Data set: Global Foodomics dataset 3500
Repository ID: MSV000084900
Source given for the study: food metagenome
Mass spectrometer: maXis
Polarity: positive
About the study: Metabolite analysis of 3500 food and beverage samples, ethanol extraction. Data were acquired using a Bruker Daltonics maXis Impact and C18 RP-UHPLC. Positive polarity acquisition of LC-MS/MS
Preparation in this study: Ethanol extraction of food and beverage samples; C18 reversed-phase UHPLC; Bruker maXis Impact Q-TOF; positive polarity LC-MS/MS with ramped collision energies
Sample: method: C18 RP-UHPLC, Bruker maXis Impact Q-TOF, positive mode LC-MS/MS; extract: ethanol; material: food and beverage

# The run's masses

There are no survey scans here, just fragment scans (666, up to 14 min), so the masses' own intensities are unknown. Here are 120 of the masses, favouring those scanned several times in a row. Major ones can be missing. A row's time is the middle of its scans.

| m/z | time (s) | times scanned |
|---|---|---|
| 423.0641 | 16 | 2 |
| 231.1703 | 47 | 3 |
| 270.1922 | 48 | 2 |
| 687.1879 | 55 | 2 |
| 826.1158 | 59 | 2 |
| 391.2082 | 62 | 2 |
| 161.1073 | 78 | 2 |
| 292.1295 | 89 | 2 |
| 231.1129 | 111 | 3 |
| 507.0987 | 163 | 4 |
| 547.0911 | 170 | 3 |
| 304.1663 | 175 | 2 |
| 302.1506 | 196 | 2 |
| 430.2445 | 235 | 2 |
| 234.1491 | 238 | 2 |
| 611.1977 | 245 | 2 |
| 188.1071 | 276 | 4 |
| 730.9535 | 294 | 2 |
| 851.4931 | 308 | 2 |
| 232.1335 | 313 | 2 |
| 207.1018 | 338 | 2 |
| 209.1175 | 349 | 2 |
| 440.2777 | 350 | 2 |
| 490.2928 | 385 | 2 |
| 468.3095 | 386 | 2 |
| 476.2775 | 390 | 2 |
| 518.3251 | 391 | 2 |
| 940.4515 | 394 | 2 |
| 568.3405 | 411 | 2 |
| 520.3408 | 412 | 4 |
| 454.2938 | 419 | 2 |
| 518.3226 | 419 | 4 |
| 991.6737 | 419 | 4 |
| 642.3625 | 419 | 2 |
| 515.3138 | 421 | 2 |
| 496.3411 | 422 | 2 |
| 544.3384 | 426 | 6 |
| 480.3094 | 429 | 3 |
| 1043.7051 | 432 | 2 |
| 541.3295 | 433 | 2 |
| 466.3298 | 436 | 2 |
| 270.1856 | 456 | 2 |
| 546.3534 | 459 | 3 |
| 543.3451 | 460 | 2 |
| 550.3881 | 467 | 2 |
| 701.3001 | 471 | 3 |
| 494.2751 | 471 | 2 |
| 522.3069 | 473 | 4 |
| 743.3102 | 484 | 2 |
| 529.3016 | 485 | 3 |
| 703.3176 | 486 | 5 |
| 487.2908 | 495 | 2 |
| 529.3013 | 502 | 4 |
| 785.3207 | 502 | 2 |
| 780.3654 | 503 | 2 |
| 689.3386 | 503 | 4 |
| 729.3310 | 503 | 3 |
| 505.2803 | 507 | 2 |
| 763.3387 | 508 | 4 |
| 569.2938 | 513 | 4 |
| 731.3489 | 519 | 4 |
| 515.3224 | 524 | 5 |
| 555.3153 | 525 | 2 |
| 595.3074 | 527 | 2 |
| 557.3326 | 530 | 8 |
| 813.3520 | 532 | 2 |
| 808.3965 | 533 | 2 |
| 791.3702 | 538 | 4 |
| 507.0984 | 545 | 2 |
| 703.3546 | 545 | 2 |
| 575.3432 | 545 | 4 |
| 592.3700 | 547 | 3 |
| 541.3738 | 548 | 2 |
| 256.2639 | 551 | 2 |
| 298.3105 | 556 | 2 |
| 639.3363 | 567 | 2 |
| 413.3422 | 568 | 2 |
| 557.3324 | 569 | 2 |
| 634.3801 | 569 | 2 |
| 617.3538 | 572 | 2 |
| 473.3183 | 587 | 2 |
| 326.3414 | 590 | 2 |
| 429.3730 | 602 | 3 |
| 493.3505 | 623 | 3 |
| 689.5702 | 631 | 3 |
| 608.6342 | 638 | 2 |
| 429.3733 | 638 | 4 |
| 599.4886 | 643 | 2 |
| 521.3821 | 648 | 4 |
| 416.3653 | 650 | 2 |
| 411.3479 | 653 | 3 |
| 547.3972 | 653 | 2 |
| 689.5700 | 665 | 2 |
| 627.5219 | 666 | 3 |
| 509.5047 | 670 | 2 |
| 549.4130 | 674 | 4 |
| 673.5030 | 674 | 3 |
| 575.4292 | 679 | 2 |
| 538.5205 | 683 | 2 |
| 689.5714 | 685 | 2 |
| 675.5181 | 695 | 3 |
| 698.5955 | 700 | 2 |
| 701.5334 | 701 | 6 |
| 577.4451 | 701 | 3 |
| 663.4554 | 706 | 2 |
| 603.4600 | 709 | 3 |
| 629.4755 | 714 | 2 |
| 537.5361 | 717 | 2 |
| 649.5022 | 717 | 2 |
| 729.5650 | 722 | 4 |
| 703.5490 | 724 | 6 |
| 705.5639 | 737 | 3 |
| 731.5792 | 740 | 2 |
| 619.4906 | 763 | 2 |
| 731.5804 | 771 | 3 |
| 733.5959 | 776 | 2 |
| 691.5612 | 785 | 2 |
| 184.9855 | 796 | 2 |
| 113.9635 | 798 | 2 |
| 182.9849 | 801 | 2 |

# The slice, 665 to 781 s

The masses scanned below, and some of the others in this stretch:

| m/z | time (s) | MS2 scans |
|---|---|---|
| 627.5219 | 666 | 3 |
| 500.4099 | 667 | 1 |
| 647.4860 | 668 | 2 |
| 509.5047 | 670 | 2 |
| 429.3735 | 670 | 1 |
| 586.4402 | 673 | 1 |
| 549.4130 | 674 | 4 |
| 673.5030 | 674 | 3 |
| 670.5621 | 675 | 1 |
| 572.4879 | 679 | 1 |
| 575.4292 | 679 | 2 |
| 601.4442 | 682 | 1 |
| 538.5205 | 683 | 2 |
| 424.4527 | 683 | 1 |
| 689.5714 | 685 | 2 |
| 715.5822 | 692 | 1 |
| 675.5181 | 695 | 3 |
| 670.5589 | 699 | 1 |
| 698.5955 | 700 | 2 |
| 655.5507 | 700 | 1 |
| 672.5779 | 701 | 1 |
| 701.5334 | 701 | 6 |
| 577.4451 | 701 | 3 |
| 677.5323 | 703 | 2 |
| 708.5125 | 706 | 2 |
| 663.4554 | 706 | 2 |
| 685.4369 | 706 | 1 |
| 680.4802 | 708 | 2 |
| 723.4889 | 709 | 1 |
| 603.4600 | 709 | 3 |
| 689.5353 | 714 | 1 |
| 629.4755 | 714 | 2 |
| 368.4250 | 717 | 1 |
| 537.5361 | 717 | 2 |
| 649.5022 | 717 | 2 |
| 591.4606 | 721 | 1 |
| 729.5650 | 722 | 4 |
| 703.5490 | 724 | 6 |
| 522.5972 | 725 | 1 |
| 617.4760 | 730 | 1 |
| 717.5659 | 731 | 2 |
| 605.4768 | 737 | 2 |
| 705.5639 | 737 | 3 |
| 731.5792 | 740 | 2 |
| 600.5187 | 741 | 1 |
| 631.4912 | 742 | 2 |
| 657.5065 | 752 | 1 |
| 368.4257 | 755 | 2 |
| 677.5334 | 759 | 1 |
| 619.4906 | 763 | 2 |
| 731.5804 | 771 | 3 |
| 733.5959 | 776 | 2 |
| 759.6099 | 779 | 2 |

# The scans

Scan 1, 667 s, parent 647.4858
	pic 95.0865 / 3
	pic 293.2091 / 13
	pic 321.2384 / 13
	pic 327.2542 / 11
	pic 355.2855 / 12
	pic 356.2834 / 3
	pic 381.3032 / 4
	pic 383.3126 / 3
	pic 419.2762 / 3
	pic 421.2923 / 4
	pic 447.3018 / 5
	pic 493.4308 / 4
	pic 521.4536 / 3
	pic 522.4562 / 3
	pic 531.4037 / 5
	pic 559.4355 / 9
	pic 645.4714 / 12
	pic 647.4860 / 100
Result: Best ion formula, uncertain: C37H68NaO7+. A better scan would help confirm this. Confidence 0.75.
Annotated peaks: m/z 95.0865 C7H11+; m/z 293.2091 C16H30NaO3+; m/z 327.2542 C19H35O4+; m/z 355.2855 C21H39O4+; m/z 383.3126 C21H44NaO4+; m/z 419.2762 C23H40NaO5+; m/z 421.2923 C23H42NaO5+; m/z 521.4536 C31H62NaO4+; m/z 531.4037 C31H56NaO5+; m/z 647.4860 C37H68NaO7+ precursor

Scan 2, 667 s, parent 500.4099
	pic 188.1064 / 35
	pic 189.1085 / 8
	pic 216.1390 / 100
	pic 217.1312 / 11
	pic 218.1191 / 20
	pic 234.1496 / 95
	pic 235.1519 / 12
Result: Best ion formula, uncertain: C32H54NO3+. Confidence 0.70.
Annotated peaks: m/z 188.1064 C12H14NO+; m/z 216.1390 C14H18NO+; m/z 234.1496 C14H20NO2+

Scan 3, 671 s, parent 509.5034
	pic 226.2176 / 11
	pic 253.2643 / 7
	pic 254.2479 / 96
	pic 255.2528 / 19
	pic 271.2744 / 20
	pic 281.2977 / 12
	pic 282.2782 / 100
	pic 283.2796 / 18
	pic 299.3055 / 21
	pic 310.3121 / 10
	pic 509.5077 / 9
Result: Tentatively N-[2-(tetradecanoylamino)ethyl]hexadecanamide, CCCCCCCCCCCCCCCC(=O)NCCNC(=O)CCCCCCCCCCCCC or a related isomer (C32H64N2O2, [M+H]+). Confidence 0.50. Class: Fatty Acyls.
Annotated peaks: m/z 226.2176 C14H28NO+; m/z 253.2643 C16H33N2+; m/z 254.2479 C16H32NO+; m/z 271.2744 C16H35N2O+; m/z 282.2782 C18H36NO+; m/z 299.3055 C18H39N2O+; m/z 509.5077 C32H65N2O2+ precursor

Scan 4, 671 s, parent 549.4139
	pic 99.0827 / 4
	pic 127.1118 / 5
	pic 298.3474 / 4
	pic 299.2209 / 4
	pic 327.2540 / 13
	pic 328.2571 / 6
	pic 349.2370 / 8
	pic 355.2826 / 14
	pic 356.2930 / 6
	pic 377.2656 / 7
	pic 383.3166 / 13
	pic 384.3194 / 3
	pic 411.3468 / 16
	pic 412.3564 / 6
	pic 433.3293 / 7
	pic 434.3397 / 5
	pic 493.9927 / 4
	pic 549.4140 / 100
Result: Best ion formula, uncertain: C31H58NaO6+.
Annotated peaks: m/z 127.1118 C8H15O+; m/z 327.2540 C19H35O4+; m/z 355.2826 C19H40NaO4+; m/z 377.2656 C21H38NaO4+; m/z 383.3166 C23H43O4+; m/z 411.3468 C25H47O4+; m/z 433.3293 C25H46NaO4+; m/z 549.4140 C31H58NaO6+ precursor

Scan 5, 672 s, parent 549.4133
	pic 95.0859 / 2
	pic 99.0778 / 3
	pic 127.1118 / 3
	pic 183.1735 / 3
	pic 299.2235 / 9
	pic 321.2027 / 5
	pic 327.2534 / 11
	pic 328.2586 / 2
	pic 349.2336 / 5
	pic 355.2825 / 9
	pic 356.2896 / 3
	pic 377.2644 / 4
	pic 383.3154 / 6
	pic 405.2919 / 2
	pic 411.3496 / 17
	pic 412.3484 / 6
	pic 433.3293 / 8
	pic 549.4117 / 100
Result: Ion formula C31H58NaO6+; adduct and structure open. A better scan would help confirm this.

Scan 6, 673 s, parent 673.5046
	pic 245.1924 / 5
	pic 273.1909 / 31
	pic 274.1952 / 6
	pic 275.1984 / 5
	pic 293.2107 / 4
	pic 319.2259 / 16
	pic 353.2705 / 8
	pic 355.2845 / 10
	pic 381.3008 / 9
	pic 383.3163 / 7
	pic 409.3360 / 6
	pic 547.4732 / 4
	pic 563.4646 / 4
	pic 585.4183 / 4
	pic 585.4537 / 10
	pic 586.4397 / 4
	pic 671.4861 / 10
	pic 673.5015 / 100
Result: Best ion formula, uncertain: C39H70NaO7+. A better scan would help confirm this.

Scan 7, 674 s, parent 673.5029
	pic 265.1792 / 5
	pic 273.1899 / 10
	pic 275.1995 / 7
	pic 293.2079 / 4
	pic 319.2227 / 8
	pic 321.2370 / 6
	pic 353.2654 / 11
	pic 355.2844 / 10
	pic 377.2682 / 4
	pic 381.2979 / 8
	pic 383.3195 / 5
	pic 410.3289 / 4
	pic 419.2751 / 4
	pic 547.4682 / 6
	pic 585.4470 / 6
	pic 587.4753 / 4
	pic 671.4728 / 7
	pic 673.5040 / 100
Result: Best ion formula, uncertain: C39H70NaO7+.
Annotated peaks: m/z 265.1792 C16H25O3+; m/z 275.1995 C16H28NaO2+; m/z 293.2079 C16H30NaO3+; m/z 353.2654 C19H38NaO4+; m/z 355.2844 C21H39O4+; m/z 381.2979 C21H42NaO4+; m/z 547.4682 C33H64NaO4+; m/z 585.4470 C35H62NaO5+; m/z 673.5040 C39H70NaO7+ precursor

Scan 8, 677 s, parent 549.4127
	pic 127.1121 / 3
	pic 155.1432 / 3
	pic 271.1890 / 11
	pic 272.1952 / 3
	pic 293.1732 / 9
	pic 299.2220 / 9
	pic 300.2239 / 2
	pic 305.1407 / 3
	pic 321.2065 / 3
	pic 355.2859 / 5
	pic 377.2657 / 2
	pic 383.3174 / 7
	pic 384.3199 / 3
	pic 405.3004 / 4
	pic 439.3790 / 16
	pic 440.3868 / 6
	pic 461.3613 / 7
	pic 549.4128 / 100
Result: Best ion formula, uncertain: C31H58NaO6+.
Annotated peaks: m/z 127.1121 C8H15O+; m/z 155.1432 C10H19O+; m/z 271.1890 C13H28NaO4+; m/z 293.1732 C15H26NaO4+; m/z 299.2220 C17H31O4+; m/z 355.2859 C21H39O4+; m/z 377.2657 C21H38NaO4+; m/z 383.3174 C23H43O4+; m/z 439.3790 C27H51O4+; m/z 549.4128 C31H58NaO6+ precursor

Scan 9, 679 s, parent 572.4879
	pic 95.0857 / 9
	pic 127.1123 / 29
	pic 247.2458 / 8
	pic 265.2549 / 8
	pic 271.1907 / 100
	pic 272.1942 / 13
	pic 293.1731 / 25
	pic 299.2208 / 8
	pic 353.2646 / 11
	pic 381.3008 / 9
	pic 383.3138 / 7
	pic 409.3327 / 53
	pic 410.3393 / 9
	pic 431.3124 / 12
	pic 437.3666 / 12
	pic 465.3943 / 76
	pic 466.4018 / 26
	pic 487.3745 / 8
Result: Best ion formula, uncertain: C33H66NO6+.

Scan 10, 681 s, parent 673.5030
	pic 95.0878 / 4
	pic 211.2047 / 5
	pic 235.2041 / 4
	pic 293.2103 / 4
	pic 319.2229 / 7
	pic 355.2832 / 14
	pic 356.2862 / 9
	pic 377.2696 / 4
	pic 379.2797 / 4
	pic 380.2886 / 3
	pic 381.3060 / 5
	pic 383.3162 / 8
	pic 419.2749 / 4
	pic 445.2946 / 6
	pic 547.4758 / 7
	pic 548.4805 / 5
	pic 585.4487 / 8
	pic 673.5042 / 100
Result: Best ion formula, uncertain: C39H70NaO7+.
Annotated peaks: m/z 235.2041 C14H28NaO+; m/z 293.2103 C18H29O3+; m/z 377.2696 C23H37O4+; m/z 383.3162 C23H43O4+; m/z 445.2946 C25H42NaO5+; m/z 548.4805 C35H64O4+•; m/z 585.4487 C35H62NaO5+; m/z 673.5042 C39H70NaO7+ precursor

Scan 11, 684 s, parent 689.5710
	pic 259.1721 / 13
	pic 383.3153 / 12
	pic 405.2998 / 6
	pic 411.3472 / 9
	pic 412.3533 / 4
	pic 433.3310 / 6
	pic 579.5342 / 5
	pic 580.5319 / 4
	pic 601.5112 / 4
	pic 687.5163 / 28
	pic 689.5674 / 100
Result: Best ion formula, uncertain: C41H78NaO6+.

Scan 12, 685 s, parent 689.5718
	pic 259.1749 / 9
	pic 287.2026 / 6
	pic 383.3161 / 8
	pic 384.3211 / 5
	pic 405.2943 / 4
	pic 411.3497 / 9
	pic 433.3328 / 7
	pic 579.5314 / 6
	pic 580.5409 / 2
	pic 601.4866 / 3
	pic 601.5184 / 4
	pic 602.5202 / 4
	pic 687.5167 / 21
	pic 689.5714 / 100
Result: Best ion formula, uncertain: C41H78NaO6+.

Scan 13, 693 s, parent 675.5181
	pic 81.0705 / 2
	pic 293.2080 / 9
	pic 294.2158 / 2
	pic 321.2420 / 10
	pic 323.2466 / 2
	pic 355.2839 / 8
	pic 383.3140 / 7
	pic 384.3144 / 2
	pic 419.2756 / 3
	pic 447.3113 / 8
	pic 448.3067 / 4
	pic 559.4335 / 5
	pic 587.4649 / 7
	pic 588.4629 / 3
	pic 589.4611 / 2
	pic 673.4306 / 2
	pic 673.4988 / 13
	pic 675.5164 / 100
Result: Ion formula C39H72NaO7+; adduct and structure open. Confidence 0.91. Class: Glycerolipids.
Annotated peaks: m/z 81.0705 C6H9+; m/z 293.2080 C16H30NaO3+; m/z 321.2420 C20H33O3+; m/z 355.2839 C21H39O4+; m/z 383.3140 C21H44NaO4+; m/z 419.2756 C23H40NaO5+; m/z 559.4335 C33H60NaO5+; m/z 675.5164 C39H72NaO7+ precursor

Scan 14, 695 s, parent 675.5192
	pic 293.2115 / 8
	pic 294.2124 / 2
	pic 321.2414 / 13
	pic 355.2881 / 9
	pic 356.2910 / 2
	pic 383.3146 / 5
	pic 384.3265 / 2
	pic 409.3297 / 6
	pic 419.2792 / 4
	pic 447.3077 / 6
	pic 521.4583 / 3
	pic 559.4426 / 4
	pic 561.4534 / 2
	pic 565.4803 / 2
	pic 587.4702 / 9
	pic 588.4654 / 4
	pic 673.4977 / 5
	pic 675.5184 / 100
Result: Best ion formula, uncertain: C39H72NaO7+.
Annotated peaks: m/z 293.2115 C18H29O3+; m/z 409.3297 C23H46NaO4+; m/z 447.3077 C25H44NaO5+; m/z 521.4583 C33H61O4+; m/z 561.4534 C35H61O5+; m/z 565.4803 C33H66NaO5+; m/z 675.5184 C39H72NaO7+ precursor

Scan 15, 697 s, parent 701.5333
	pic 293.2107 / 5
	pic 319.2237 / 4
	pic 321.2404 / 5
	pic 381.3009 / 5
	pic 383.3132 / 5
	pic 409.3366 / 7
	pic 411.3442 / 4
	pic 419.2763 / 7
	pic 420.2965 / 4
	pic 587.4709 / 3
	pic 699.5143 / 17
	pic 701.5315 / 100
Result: Best ion formula, uncertain: C41H74NaO7+. A better scan would help confirm this. Confidence 0.80.
Annotated peaks: m/z 293.2107 C18H29O3+; m/z 319.2237 C18H32NaO3+; m/z 321.2404 C18H34NaO3+; m/z 381.3009 C23H41O4+; m/z 383.3132 C21H44NaO4+; m/z 411.3442 C23H48NaO4+; m/z 419.2763 C23H40NaO5+; m/z 701.5315 C41H74NaO7+ precursor

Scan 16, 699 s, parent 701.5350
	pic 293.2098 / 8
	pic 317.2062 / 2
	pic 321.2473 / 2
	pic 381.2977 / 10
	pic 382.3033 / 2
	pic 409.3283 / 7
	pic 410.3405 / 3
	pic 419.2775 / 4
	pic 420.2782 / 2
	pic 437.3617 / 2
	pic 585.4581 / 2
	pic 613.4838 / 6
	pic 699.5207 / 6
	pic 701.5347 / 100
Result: Best ion formula, uncertain: C41H74NaO7+.
Annotated peaks: m/z 293.2098 C16H30NaO3+; m/z 381.2977 C21H42NaO4+; m/z 409.3283 C23H46NaO4+; m/z 419.2775 C23H40NaO5+; m/z 613.4838 C39H65O5+; m/z 701.5347 C41H74NaO7+ precursor

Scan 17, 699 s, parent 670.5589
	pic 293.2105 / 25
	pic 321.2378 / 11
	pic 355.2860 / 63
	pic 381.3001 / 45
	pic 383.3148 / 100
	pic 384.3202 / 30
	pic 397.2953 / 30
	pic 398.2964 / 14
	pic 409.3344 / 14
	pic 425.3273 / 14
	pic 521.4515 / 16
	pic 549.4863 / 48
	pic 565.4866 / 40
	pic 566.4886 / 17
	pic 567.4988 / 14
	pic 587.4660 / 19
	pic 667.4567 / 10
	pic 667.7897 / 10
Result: Best ion formula, uncertain: C39H76NO7+. Confidence 0.69.
Annotated peaks: m/z 293.2105 C18H29O3+; m/z 355.2860 C21H39O4+; m/z 381.3001 C23H41O4+; m/z 383.3148 C23H43O4+; m/z 397.2953 C23H41O5+; m/z 425.3273 C25H45O5+; m/z 549.4863 C35H65O4+; m/z 565.4866 C38H63NO2+•; m/z 567.4988 C35H67O5+

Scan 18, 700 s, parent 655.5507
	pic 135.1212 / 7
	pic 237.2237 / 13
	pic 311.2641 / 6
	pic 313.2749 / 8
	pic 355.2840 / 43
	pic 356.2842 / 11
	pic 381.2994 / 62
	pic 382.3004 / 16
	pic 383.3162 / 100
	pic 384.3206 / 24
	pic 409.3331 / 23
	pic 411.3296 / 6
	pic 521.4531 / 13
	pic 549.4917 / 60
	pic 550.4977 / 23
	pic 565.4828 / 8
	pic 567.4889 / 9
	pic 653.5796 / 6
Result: Best ion formula, uncertain: C39H75O7+.
Annotated peaks: m/z 313.2749 C19H37O3+; m/z 355.2840 C21H39O4+; m/z 381.2994 C23H41O4+; m/z 383.3162 C23H43O4+; m/z 409.3331 C25H45O4+; m/z 565.4828 C35H65O5+

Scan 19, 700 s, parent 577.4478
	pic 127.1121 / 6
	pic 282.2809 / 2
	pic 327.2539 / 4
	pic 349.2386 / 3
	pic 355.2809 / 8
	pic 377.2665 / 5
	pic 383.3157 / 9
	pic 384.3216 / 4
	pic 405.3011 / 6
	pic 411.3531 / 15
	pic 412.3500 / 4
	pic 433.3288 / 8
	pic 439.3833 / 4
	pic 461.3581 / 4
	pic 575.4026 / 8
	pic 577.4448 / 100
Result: Best ion formula, uncertain: C33H62NaO6+. A better scan would help confirm this.

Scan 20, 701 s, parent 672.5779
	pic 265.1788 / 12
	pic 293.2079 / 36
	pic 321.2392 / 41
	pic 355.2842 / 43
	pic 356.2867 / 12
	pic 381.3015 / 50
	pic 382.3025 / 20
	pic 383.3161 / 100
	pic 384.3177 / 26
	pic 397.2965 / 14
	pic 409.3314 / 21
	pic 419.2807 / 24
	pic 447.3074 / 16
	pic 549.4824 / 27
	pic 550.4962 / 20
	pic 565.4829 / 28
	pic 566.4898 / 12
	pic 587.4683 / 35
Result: Best ion formula, uncertain: C39H78NO7+. Another ion of the same compound would help confirm this. Much of the strong signal is not assigned to this ion.

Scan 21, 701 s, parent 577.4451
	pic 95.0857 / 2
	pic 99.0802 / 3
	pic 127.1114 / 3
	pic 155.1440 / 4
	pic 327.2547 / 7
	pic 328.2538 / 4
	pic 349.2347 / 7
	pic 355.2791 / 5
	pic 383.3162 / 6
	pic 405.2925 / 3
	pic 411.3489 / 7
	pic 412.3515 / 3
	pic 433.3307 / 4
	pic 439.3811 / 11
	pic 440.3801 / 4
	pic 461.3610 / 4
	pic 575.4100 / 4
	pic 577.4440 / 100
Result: Ion formula C33H62NaO6+; adduct and structure open. Confidence 0.91. Class: Glycerolipids. A better scan would help confirm this.
Annotated peaks: m/z 95.0857 C7H11+; m/z 99.0802 C6H11O+; m/z 127.1114 C8H15O+; m/z 155.1440 C10H19O+; m/z 327.2547 C19H35O4+; m/z 349.2347 C19H34NaO4+; m/z 383.3162 C23H43O4+; m/z 411.3489 C25H47O4+; m/z 433.3307 C25H46NaO4+; m/z 461.3610 C27H50NaO4+; m/z 577.4440 C33H62NaO6+ precursor

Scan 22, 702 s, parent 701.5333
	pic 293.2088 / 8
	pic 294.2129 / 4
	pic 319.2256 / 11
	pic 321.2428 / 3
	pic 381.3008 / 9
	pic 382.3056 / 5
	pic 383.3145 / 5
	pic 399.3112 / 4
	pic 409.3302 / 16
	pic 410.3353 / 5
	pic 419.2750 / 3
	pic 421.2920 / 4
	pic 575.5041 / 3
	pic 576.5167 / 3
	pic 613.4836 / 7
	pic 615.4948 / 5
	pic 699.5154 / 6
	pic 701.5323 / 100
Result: Best ion formula, uncertain: C41H74NaO7+.
Annotated peaks: m/z 293.2088 C16H30NaO3+; m/z 319.2256 C18H32NaO3+; m/z 321.2428 C20H33O3+; m/z 381.3008 C23H41O4+; m/z 399.3112 C23H43O5+; m/z 421.2920 C23H42NaO5+; m/z 575.5041 C37H67O4+; m/z 613.4836 C39H65O5+; m/z 615.4948 C37H68NaO5+; m/z 701.5323 C41H74NaO7+ precursor

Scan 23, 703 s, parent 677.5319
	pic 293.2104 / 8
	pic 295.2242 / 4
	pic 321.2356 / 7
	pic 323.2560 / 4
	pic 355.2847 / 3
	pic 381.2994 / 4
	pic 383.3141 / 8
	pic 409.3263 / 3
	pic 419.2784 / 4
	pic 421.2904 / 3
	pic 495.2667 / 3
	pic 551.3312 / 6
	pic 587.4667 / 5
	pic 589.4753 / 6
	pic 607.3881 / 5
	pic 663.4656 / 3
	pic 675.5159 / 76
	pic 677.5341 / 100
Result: Best ion formula, uncertain: C39H74NaO7+.

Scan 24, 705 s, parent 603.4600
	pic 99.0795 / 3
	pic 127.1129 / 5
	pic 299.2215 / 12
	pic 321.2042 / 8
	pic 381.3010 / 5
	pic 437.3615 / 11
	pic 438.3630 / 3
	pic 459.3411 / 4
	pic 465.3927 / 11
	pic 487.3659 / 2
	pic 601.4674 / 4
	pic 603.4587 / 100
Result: Best ion formula, uncertain: C35H64NaO6+.
Annotated peaks: m/z 99.0795 C6H11O+; m/z 299.2215 C17H31O4+; m/z 321.2042 C17H30NaO4+; m/z 381.3010 C23H41O4+; m/z 603.4587 C35H64NaO6+ precursor

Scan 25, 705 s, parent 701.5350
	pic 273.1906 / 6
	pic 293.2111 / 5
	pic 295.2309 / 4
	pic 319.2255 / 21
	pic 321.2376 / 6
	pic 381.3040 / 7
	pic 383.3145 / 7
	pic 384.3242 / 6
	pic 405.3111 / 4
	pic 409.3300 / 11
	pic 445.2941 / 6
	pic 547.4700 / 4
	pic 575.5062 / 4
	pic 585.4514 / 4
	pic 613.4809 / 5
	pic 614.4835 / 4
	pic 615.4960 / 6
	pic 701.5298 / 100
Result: Best ion formula, uncertain: C41H74NaO7+.
Annotated peaks: m/z 293.2111 C18H29O3+; m/z 319.2255 C18H32NaO3+; m/z 445.2941 C25H42NaO5+; m/z 547.4700 C33H64NaO4+; m/z 575.5062 C37H67O4+; m/z 585.4514 C35H62NaO5+; m/z 615.4960 C37H68NaO5+; m/z 701.5298 C41H74NaO7+ precursor

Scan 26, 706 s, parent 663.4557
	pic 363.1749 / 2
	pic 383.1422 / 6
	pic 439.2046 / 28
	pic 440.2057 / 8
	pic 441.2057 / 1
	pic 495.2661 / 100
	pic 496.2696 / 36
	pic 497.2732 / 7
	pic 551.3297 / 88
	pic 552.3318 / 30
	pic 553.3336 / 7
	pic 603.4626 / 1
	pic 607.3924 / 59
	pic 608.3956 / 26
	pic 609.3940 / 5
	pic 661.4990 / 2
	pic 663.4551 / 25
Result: Level 2: Tris(2,4-di-tert-butylphenyl)phosphate | C42H63O4P | [M+H]+ | CC(C)(C)c1ccc(OP(=O)(Oc2ccc(C(C)(C)C)cc2C(C)(C)C)Oc2ccc(C(C)(C)C)cc2C(C)(C)C)c(C(C)(C)C)c1 Stereochemistry is not determined.
Annotated peaks: m/z 383.1422 C22H24O4P+; m/z 439.2046 C26H32O4P+; m/z 495.2661 C30H40O4P+; m/z 551.3297 C34H48O4P+; m/z 607.3924 C38H56O4P+; m/z 663.4551 C42H64O4P+ precursor

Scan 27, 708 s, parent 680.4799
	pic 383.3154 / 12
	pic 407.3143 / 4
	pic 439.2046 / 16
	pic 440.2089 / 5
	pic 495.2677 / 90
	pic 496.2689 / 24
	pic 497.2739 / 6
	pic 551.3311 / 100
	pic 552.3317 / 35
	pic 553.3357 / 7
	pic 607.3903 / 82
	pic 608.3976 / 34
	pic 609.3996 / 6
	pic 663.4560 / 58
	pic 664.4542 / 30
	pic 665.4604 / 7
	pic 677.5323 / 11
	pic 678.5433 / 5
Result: Elutes with scan 26, and together they fit one molecule, C42H63O4P, as [M+H]+ there and [M+NH4]+ here. Likely Tris(2,4-di-tert-butylphenyl)phosphate, CC(C)(C)c1ccc(OP(=O)(Oc2ccc(C(C)(C)C)cc2C(C)(C)C)Oc2ccc(C(C)(C)C)cc2C(C)(C)C)c(C(C)(C)C)c1 (C42H63O4P, [M+NH4]+). Confidence 0.74.
Annotated peaks: m/z 439.2046 C26H32O4P+; m/z 495.2677 C30H40O4P+; m/z 551.3311 C34H48O4P+; m/z 607.3903 C38H56O4P+; m/z 608.3976 C38H57O4P+•; m/z 663.4560 C42H64O4P+
Ranked candidates for C42H63O4P [M+NH4]+: Tris(2,4-di-tert-butylphenyl)phosphate, CC(C)(C)c1ccc(OP(=O)(Oc2ccc(C(C)(C)C)cc2C(C)(C)C)Oc2ccc(C(C)(C)C)cc2C(C)(C)C)c(C(C)(C)C)c1, p=74%; something else, p=26%

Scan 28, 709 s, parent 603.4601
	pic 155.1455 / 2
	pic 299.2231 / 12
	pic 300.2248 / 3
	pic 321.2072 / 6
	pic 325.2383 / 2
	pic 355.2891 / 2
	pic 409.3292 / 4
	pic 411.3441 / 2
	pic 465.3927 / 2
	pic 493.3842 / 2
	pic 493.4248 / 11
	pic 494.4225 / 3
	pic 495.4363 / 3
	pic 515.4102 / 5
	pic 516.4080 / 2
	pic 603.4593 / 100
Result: Best ion formula, uncertain: C35H64NaO6+.
Annotated peaks: m/z 299.2231 C17H31O4+; m/z 321.2072 C19H29O4+; m/z 325.2383 C19H33O4+; m/z 409.3292 C23H46NaO4+; m/z 411.3441 C23H48NaO4+; m/z 515.4102 C33H55O4+; m/z 603.4593 C35H64NaO6+ precursor

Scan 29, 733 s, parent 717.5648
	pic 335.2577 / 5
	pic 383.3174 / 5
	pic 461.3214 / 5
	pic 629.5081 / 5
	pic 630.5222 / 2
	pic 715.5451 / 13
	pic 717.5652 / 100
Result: Ranked ion formulas (unconfirmed): C39H77N2O9+, score 0.24.

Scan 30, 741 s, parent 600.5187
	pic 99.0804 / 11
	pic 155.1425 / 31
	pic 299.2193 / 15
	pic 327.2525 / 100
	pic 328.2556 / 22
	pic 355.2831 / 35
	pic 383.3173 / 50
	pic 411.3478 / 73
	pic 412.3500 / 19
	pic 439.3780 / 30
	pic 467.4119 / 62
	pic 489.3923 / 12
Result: Ion formula C35H70NO6+; adduct and structure open. Confidence 1.00. Class: Glycerolipids.
Annotated peaks: m/z 99.0804 C6H11O+; m/z 155.1425 C10H19O+; m/z 327.2525 C19H35O4+; m/z 355.2831 C21H39O4+; m/z 383.3173 C23H43O4+; m/z 411.3478 C25H47O4+; m/z 439.3780 C27H51O4+

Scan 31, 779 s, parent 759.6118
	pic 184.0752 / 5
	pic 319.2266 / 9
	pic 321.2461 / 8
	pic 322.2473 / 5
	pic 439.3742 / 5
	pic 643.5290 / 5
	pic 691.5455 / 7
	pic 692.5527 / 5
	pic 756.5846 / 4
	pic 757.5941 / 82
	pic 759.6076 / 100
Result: Ranked ion formulas (unconfirmed): C42H83N2O9+, score 0.24.

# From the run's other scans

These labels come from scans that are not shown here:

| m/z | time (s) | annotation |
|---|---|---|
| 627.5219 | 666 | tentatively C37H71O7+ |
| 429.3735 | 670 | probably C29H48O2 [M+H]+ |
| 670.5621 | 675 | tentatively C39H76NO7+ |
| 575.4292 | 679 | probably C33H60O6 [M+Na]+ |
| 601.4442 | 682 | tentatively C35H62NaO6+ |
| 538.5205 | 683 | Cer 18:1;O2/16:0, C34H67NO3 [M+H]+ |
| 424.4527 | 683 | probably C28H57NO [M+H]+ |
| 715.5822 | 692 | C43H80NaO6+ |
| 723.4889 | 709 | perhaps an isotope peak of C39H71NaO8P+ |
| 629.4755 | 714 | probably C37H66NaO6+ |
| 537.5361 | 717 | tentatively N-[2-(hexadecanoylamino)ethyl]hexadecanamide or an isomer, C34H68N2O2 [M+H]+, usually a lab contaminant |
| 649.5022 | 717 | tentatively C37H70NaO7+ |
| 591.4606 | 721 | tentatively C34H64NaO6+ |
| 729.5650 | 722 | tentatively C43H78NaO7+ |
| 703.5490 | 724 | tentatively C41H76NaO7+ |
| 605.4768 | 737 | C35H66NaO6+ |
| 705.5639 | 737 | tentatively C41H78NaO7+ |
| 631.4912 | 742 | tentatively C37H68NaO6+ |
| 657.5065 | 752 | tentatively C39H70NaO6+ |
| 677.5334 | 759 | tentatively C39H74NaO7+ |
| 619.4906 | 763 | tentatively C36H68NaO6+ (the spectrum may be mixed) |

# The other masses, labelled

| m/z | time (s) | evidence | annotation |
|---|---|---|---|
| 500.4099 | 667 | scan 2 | tentatively C32H54NO3+ |
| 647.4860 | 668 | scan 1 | tentatively C37H68NaO7+ |
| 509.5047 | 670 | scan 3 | tentatively N-[2-(tetradecanoylamino)ethyl]hexadecanamide or an isomer, C32H64N2O2 [M+H]+, usually a lab contaminant |
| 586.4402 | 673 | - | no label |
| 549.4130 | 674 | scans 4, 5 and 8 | tentatively C31H58NaO6+ |
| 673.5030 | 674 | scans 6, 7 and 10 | tentatively C39H70NaO7+ |
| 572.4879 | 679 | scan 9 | tentatively C33H66NO6+ |
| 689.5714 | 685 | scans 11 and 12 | tentatively C41H78NaO6+ |
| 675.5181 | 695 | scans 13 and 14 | C39H72NaO7+ |
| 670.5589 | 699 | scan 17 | tentatively C39H76NO7+ |
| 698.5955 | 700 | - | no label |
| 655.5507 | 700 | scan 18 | tentatively C39H75O7+ |
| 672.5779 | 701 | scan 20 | tentatively C39H78NO7+ (the spectrum may be mixed) |
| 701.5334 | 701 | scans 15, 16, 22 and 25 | tentatively C41H74NaO7+ |
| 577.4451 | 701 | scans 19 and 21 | tentatively C33H62NaO6+ |
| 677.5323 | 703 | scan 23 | tentatively C39H74NaO7+ |
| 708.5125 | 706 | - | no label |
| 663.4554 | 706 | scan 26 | putatively Tris(2,4-di-tert-butylphenyl)phosphate, C42H63O4P [M+H]+, usually a lab contaminant |
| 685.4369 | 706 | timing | probably [M+Na]+ of the molecule that gives 663.4554 (putatively Tris(2,4-di-tert-butylphenyl)phosphate), usually a lab contaminant |
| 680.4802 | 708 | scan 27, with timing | probably [M+NH4]+ of the molecule that gives 663.4554 (putatively Tris(2,4-di-tert-butylphenyl)phosphate), usually a lab contaminant |
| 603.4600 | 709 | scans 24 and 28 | tentatively C35H64NaO6+ |
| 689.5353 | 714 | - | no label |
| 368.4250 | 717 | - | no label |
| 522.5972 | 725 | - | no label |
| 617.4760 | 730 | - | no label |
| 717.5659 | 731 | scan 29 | no label |
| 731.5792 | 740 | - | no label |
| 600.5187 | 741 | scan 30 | C35H70NO6+ |
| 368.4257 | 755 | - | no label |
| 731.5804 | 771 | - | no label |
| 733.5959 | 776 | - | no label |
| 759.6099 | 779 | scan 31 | no label |

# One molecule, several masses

- At 706 s, 3 masses probably come from one molecule, putatively Tris(2,4-di-tert-butylphenyl)phosphate (C42H63O4P), usually a lab contaminant: 663.4554 [M+H]+, 685.4369 [M+Na]+ and 680.4802 [M+NH4]+.